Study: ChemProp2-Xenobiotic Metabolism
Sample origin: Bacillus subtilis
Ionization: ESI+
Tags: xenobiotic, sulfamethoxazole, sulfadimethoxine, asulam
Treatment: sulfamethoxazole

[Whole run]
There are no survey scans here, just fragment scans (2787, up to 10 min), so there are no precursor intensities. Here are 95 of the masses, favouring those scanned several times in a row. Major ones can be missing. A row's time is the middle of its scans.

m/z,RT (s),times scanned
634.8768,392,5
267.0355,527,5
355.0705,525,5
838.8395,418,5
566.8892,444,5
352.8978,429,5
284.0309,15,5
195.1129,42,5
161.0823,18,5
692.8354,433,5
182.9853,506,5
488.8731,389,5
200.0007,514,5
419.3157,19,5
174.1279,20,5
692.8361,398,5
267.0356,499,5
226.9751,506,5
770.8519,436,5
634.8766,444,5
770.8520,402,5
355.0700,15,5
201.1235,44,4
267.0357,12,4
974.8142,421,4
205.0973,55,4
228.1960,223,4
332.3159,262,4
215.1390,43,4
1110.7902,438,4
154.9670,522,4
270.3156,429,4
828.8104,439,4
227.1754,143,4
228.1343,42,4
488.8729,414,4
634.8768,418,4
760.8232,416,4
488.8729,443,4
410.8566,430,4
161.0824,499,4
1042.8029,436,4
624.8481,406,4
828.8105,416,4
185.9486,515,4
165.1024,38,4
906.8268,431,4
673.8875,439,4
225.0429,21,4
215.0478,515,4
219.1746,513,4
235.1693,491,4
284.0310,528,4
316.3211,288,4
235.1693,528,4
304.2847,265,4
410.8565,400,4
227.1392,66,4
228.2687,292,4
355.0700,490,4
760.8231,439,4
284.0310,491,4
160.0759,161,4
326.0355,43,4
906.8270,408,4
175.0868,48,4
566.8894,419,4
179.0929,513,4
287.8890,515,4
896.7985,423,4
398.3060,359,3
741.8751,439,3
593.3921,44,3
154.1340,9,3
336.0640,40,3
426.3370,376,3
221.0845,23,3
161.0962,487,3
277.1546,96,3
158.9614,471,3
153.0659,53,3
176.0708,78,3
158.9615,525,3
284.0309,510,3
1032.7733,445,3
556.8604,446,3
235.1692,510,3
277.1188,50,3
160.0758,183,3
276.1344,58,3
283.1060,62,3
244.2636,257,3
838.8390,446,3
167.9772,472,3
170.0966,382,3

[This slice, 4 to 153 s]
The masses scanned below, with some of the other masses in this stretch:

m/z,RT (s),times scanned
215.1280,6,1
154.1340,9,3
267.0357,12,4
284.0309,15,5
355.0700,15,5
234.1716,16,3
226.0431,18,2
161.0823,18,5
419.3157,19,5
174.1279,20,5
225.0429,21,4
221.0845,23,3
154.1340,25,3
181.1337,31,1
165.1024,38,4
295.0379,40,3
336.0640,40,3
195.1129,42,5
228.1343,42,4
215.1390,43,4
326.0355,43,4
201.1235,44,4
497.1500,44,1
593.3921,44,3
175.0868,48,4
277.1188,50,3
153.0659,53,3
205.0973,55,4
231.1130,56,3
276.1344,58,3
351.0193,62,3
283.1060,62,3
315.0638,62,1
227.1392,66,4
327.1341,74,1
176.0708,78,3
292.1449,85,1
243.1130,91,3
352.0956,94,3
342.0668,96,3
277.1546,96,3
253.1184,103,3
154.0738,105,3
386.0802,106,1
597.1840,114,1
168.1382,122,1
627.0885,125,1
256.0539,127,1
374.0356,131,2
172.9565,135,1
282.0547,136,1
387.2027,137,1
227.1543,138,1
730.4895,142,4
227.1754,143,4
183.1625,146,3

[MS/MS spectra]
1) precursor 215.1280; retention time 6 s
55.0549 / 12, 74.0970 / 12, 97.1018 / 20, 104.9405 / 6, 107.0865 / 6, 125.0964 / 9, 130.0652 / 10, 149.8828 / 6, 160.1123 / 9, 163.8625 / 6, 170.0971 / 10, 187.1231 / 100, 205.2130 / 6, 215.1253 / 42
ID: Best ion formula, uncertain: C11H19O4+. This spectrum alone may not be enough to confirm it. Much of the strong signal is not assigned to this ion.

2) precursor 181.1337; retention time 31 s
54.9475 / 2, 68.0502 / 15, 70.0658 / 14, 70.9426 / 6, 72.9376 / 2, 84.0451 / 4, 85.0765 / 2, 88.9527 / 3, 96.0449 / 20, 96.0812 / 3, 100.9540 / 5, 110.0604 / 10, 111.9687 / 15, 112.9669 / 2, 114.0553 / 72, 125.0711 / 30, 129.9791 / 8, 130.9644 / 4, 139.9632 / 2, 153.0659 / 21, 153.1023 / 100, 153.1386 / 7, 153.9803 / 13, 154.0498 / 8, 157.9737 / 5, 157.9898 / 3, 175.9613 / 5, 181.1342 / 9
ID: Ion C10H17N2O+, likely [M+H]+ of C10H16N2O; structure open.
Peak formulas, by exact mass:
  181.1342: C10H17N2O+ precursor
  153.1386: C9H17N2+ (CO lost)
  153.1023: C8H13N2O+ (C2H4 lost)
  125.0711: C6H9N2O+ (C4H8 lost)
  110.0604: C6H8NO+ (C4H9N lost)
  96.0449: C5H6NO+ (C5H11N lost)
  70.0658: C4H8N+ (C6H9NO lost)
  68.0502: C4H6N+ (C6H11NO lost)

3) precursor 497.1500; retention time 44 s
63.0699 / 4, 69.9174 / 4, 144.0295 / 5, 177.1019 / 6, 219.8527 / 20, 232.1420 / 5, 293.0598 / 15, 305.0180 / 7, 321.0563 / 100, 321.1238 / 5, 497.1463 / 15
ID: Best ion formula, uncertain: C24H26ClN6O2S+.
Peak formulas, by exact mass:
  321.1238: C14H18ClN6O+ (C10H8OS lost)
  321.0563: C15H9N6OS+ (C9H17ClO lost)
  293.0598: C16H10ClN4+
  177.1019: C10H13N2O+

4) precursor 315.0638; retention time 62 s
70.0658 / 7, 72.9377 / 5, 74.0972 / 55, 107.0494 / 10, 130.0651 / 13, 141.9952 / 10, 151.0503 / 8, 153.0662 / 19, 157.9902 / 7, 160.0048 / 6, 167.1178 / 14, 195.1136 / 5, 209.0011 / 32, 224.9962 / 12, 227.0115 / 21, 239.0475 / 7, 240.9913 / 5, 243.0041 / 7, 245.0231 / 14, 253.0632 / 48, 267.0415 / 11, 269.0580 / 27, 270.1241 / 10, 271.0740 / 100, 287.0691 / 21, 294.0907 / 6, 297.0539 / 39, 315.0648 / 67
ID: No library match. No formula scored well. Neutral losses: H2O to 297.0539, CO to 287.0691, CO2 to 271.0740, CH2O2 to 269.0580. Small ions: 153.0662 C7H9N2O2+, 130.0651 C9H8N+, 107.0494 C7H7O+.

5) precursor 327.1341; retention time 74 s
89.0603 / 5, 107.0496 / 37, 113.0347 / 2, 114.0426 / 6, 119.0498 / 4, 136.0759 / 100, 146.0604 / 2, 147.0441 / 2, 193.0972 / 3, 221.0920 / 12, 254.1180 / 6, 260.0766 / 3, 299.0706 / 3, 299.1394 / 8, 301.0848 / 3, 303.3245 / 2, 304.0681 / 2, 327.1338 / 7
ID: Ion C18H19N2O4+, likely [M+H]+ of C18H18N2O4; structure open. Class: Carboxylic acids and derivatives.
Peak formulas, by exact mass:
  327.1338: C18H19N2O4+ precursor
  299.1394: C17H19N2O3+ (CO lost)
  254.1180: C16H16NO2+ (C2H3NO2 lost)
  221.0920: C11H13N2O3+ (C7H6O lost)
  136.0759: C8H10NO+ (C10H9NO3 lost)
  107.0496: C7H7O+
Structure candidates for C18H18N2O4 [M+H]+, most likely first:
  O=C1NC(Cc2ccc(O)cc2)C(=O)NC1Cc1ccc(O)cc1 46%
  other 54%

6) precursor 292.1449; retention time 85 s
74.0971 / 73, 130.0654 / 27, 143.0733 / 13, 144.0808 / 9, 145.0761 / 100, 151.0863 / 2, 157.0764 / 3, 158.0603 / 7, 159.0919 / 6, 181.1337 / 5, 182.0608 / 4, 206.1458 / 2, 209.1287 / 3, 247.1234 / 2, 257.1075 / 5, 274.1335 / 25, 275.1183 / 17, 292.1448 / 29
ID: The ion is C18H18N3O+.
Peak formulas, by exact mass:
  292.1448: C18H18N3O+ precursor
  275.1183: C18H15N2O+ (NH3 lost)
  274.1335: C18H16N3+ (H2O lost)
  257.1075: C18H13N2+ (H2O + NH3 lost)
  182.0608: C12H8NO+ (C6H10N2 lost)
  159.0919: C10H11N2+ (C8H7NO lost)
  158.0603: C10H8NO+ (C8H10N2 lost)
  145.0761: C9H9N2+ (C9H9NO lost)
  144.0808: C10H10N+ (C8H8N2O lost)
  143.0733: C10H9N+•
  130.0654: C9H8N+ (C9H10N2O lost)

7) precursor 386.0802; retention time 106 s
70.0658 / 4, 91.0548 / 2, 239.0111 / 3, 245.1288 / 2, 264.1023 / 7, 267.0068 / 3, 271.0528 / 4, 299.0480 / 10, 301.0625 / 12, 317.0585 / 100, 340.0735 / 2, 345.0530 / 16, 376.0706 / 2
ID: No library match. Candidate ion formulas, none certain: C20H17ClNO5+, score 0.10.

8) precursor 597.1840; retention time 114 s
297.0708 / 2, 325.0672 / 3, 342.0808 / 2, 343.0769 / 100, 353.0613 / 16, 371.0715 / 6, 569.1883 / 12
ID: Formula C23H31F3N4O9S ([M+H]+), rings plus double bonds: 9. No structure assigned.
Peak formulas, by exact mass:
  569.1883: C22H32F3N4O8S+ (CO lost)

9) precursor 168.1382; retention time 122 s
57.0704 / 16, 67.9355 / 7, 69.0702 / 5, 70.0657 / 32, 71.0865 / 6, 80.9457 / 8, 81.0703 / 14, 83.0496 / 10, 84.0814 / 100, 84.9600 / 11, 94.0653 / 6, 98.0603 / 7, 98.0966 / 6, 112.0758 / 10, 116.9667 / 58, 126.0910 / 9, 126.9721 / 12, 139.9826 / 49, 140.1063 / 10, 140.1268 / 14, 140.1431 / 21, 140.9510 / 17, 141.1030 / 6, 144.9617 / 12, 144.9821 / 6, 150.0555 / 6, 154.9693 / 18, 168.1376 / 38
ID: Best ion formula, uncertain: C10H18NO+. Another ion of the same compound would help confirm this.
Peak formulas, by exact mass:
  168.1376: C10H18NO+ precursor
  140.1431: C9H18N+ (CO lost)
  140.1063: C8H14NO+ (C2H4 lost)
  126.0910: C7H12NO+ (C3H6 lost)
  112.0758: C6H10NO+ (C4H8 lost)
  98.0966: C6H12N+ (C4H6O lost)
  98.0603: C5H8NO+ (C5H10 lost)
  94.0653: C6H8N+ (C4H10O lost)
  84.0814: C5H10N+ (C5H8O lost)
  83.0496: C5H7O+ (C5H11N lost)
  81.0703: C6H9+ (C4H9NO lost)
  71.0865: C5H11+ (C5H7NO lost)
  70.0657: C4H8N+ (C6H10O lost)
  69.0702: C5H9+ (C5H9NO lost)
  57.0704: C4H9+ (C6H9NO lost)

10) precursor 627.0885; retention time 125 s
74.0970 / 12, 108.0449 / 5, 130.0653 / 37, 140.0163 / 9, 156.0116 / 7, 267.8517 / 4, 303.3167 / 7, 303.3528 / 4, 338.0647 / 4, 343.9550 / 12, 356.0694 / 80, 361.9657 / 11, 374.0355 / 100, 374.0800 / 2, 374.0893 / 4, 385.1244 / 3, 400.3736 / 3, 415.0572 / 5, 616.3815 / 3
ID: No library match. No formula scored well. Small ions: 130.0653 C9H8N+, 108.0449 C6H6NO+, 74.0970 C4H12N+.

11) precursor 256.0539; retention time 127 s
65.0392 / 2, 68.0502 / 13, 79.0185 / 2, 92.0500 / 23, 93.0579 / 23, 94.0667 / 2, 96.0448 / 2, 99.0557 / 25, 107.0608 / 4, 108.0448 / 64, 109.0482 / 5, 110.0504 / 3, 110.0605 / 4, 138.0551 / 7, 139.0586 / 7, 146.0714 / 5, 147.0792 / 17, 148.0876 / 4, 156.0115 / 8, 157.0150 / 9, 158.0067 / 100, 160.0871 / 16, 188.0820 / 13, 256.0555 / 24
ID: Ion C13H10N3OS+; neutral C13H9N3OS, RDBE 11; structure open.
Peak formulas, by exact mass:
  256.0555: C13H10N3OS+ precursor
  108.0448: C6H6NO+ (C7H4N2S lost)
  92.0500: C6H6N+ (C7H4N2OS lost)

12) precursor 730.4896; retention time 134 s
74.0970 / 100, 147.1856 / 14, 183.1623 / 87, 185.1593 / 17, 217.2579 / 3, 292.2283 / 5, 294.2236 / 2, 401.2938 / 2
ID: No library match. Candidate ion formulas, none certain: C42H68NO9+, score 0.48. Small ions: 74.0970 C4H12N+.

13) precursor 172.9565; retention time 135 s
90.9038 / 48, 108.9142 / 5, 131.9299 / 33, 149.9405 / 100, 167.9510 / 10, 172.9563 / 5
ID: Reads as inorganic or metal-containing ion.

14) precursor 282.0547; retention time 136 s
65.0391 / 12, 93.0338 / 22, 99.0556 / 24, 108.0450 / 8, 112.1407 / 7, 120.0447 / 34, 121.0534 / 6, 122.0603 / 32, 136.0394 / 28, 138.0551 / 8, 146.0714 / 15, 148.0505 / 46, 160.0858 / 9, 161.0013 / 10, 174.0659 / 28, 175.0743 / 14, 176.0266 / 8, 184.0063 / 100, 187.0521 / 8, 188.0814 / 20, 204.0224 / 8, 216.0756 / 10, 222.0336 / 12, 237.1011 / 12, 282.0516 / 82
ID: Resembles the [M+H]+ spectrum of Acetyl-sulfamethoxazole (CC(=O)Nc1ccc(S(=O)(=O)Nc2cc(C)on2)cc1, m/z 296.0700); the precursor differs by -CH2. That gives C11H11N3O4S ([M+H]+). The scaffold is a hypothesis.
Peak formulas, by exact mass:
  282.0516: C11H12N3O4S+ precursor
  222.0336: C9H8N3O2S+ (C2H4O2 lost)
  204.0224: C9H6N3OS+ (C2H6O3 lost)
  188.0814: C10H10N3O+ (CH2O3S lost)
  184.0063: C7H6NO3S+ (C4H6N2O lost)
  175.0743: C9H9N3O+•
  174.0659: C9H8N3O+ (C2H4O3S lost)
  161.0013: C4H5N2O3S+ (C7H7NO lost)
  148.0505: C7H6N3O+ (C4H6O3S lost)
  146.0714: C8H8N3+ (C3H4O4S lost)
  138.0551: C7H8NO2+ (C4H4N2O2S lost)
  136.0394: C7H6NO2+ (C4H6N2O2S lost)
  122.0603: C7H8NO+ (C4H4N2O3S lost)
  120.0447: C7H6NO+ (C4H6N2O3S lost)
  108.0450: C6H6NO+ (C5H6N2O3S lost)
  99.0556: C4H7N2O+ (C7H5NO3S lost)
  93.0338: C6H5O+ (C5H7N3O3S lost)
  65.0391: C5H5+

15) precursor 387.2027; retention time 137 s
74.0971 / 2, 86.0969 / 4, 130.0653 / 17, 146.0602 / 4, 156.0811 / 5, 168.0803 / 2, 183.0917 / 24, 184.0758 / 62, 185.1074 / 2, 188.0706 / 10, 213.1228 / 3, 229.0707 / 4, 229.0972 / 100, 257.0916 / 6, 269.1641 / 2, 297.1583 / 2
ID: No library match. Candidate ion formulas, none certain: C20H27N4O4+, score 0.60. The first would be C20H26N4O4 as [M+H]+. Assuming C20H27N4O4+: peaks explained: 229.0972 C13H13N2O2+, 188.0706 C11H10NO2+, 184.0758 C12H10NO+, 183.0917 C12H11N2+, 156.0811 C11H10N+, 146.0602 C9H8NO+, 130.0653 C9H8N+.

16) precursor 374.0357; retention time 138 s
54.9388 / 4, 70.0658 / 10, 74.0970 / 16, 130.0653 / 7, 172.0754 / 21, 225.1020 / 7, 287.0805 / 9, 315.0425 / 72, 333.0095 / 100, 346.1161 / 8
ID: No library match. No formula scored well. Small ions: 130.0653 C9H8N+, 74.0970 C4H12N+.

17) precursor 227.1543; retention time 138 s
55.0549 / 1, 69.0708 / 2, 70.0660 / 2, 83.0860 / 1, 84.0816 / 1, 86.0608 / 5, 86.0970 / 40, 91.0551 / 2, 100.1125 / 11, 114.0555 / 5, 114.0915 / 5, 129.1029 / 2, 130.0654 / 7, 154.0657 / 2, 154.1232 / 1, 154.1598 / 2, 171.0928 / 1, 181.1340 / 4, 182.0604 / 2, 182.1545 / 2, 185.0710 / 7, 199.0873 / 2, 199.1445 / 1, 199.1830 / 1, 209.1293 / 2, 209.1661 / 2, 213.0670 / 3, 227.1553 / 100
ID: Best ion formula, uncertain: C15H19N2+.
Peak formulas, by exact mass:
  227.1553: C15H19N2+ precursor
  154.0657: C11H8N+ (C4H11N lost)
  130.0654: C9H8N+ (C6H11N lost)
  100.1125: C6H14N+ (C9H5N lost)
  91.0551: C7H7+ (C8H12N2 lost)
  86.0970: C5H12N+ (C10H7N lost)
  70.0660: C4H8N+ (C11H11N lost)
  69.0708: C5H9+ (C10H10N2 lost)

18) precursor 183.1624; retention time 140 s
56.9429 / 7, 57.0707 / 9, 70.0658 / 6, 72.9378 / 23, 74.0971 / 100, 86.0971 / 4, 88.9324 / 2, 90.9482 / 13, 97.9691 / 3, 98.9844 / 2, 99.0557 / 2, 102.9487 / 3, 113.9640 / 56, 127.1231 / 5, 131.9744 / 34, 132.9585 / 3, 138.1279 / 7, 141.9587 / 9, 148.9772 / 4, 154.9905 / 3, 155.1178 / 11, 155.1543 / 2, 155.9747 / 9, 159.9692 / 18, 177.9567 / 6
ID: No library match. No formula scored well. Small ions: 138.1279 C9H16N+, 127.1231 C7H15N2+.

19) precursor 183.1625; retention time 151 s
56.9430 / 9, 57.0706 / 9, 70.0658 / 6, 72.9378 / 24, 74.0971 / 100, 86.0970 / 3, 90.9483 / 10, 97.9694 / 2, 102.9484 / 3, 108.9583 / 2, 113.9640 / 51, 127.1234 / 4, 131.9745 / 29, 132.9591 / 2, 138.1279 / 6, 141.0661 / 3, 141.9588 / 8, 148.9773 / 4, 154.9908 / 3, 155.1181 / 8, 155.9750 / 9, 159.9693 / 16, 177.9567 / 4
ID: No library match. No formula scored well. Small ions: 138.1279 C9H16N+.

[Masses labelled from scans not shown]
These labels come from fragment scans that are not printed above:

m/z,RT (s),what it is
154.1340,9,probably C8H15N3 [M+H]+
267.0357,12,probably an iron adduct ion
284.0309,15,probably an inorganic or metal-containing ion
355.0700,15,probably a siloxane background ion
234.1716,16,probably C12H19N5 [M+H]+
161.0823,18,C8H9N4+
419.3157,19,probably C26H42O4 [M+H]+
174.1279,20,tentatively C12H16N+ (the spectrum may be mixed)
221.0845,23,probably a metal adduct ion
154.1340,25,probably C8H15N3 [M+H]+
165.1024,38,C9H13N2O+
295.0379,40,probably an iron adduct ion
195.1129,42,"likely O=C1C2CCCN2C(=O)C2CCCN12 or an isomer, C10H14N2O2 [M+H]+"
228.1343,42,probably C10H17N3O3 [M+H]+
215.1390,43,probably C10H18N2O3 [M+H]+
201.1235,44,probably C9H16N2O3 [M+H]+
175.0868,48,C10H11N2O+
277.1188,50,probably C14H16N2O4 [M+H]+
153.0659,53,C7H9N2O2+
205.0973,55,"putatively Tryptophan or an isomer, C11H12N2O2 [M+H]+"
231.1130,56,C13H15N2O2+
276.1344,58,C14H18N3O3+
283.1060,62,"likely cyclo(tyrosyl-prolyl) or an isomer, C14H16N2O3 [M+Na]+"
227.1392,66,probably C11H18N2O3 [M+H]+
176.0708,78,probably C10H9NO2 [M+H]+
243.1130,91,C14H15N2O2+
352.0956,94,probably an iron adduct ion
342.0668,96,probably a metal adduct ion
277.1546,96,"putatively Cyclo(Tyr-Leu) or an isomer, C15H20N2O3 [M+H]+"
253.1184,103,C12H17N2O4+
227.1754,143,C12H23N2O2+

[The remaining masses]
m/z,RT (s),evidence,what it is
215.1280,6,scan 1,tentatively C11H19O4+ (the spectrum may be mixed)
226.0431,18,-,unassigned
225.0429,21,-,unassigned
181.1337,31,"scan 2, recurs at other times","probably C10H16N2O [M+H]+ (perhaps background, or a peak's tail)"
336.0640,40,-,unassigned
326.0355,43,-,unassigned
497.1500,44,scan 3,tentatively C24H26ClN6O2S+
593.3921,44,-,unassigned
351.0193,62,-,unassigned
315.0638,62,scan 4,unassigned
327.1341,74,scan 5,probably C18H18N2O4 [M+H]+
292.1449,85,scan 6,C18H18N3O+
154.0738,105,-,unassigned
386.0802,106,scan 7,unassigned
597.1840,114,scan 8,probably C23H31F3N4O9S [M+H]+
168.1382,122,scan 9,tentatively C10H18NO+
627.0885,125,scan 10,unassigned
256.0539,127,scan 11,C13H10N3OS+
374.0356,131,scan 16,unassigned
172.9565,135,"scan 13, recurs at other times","probably an inorganic or metal-containing ion (perhaps background, or a peak's tail)"
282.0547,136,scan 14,probably C11H11N3O4S [M+H]+
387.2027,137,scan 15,unassigned
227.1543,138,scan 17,tentatively C15H19N2+
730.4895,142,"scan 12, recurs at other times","unassigned (perhaps background, or a peak's tail)"
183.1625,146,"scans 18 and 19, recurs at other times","unassigned (perhaps background, or a peak's tail)"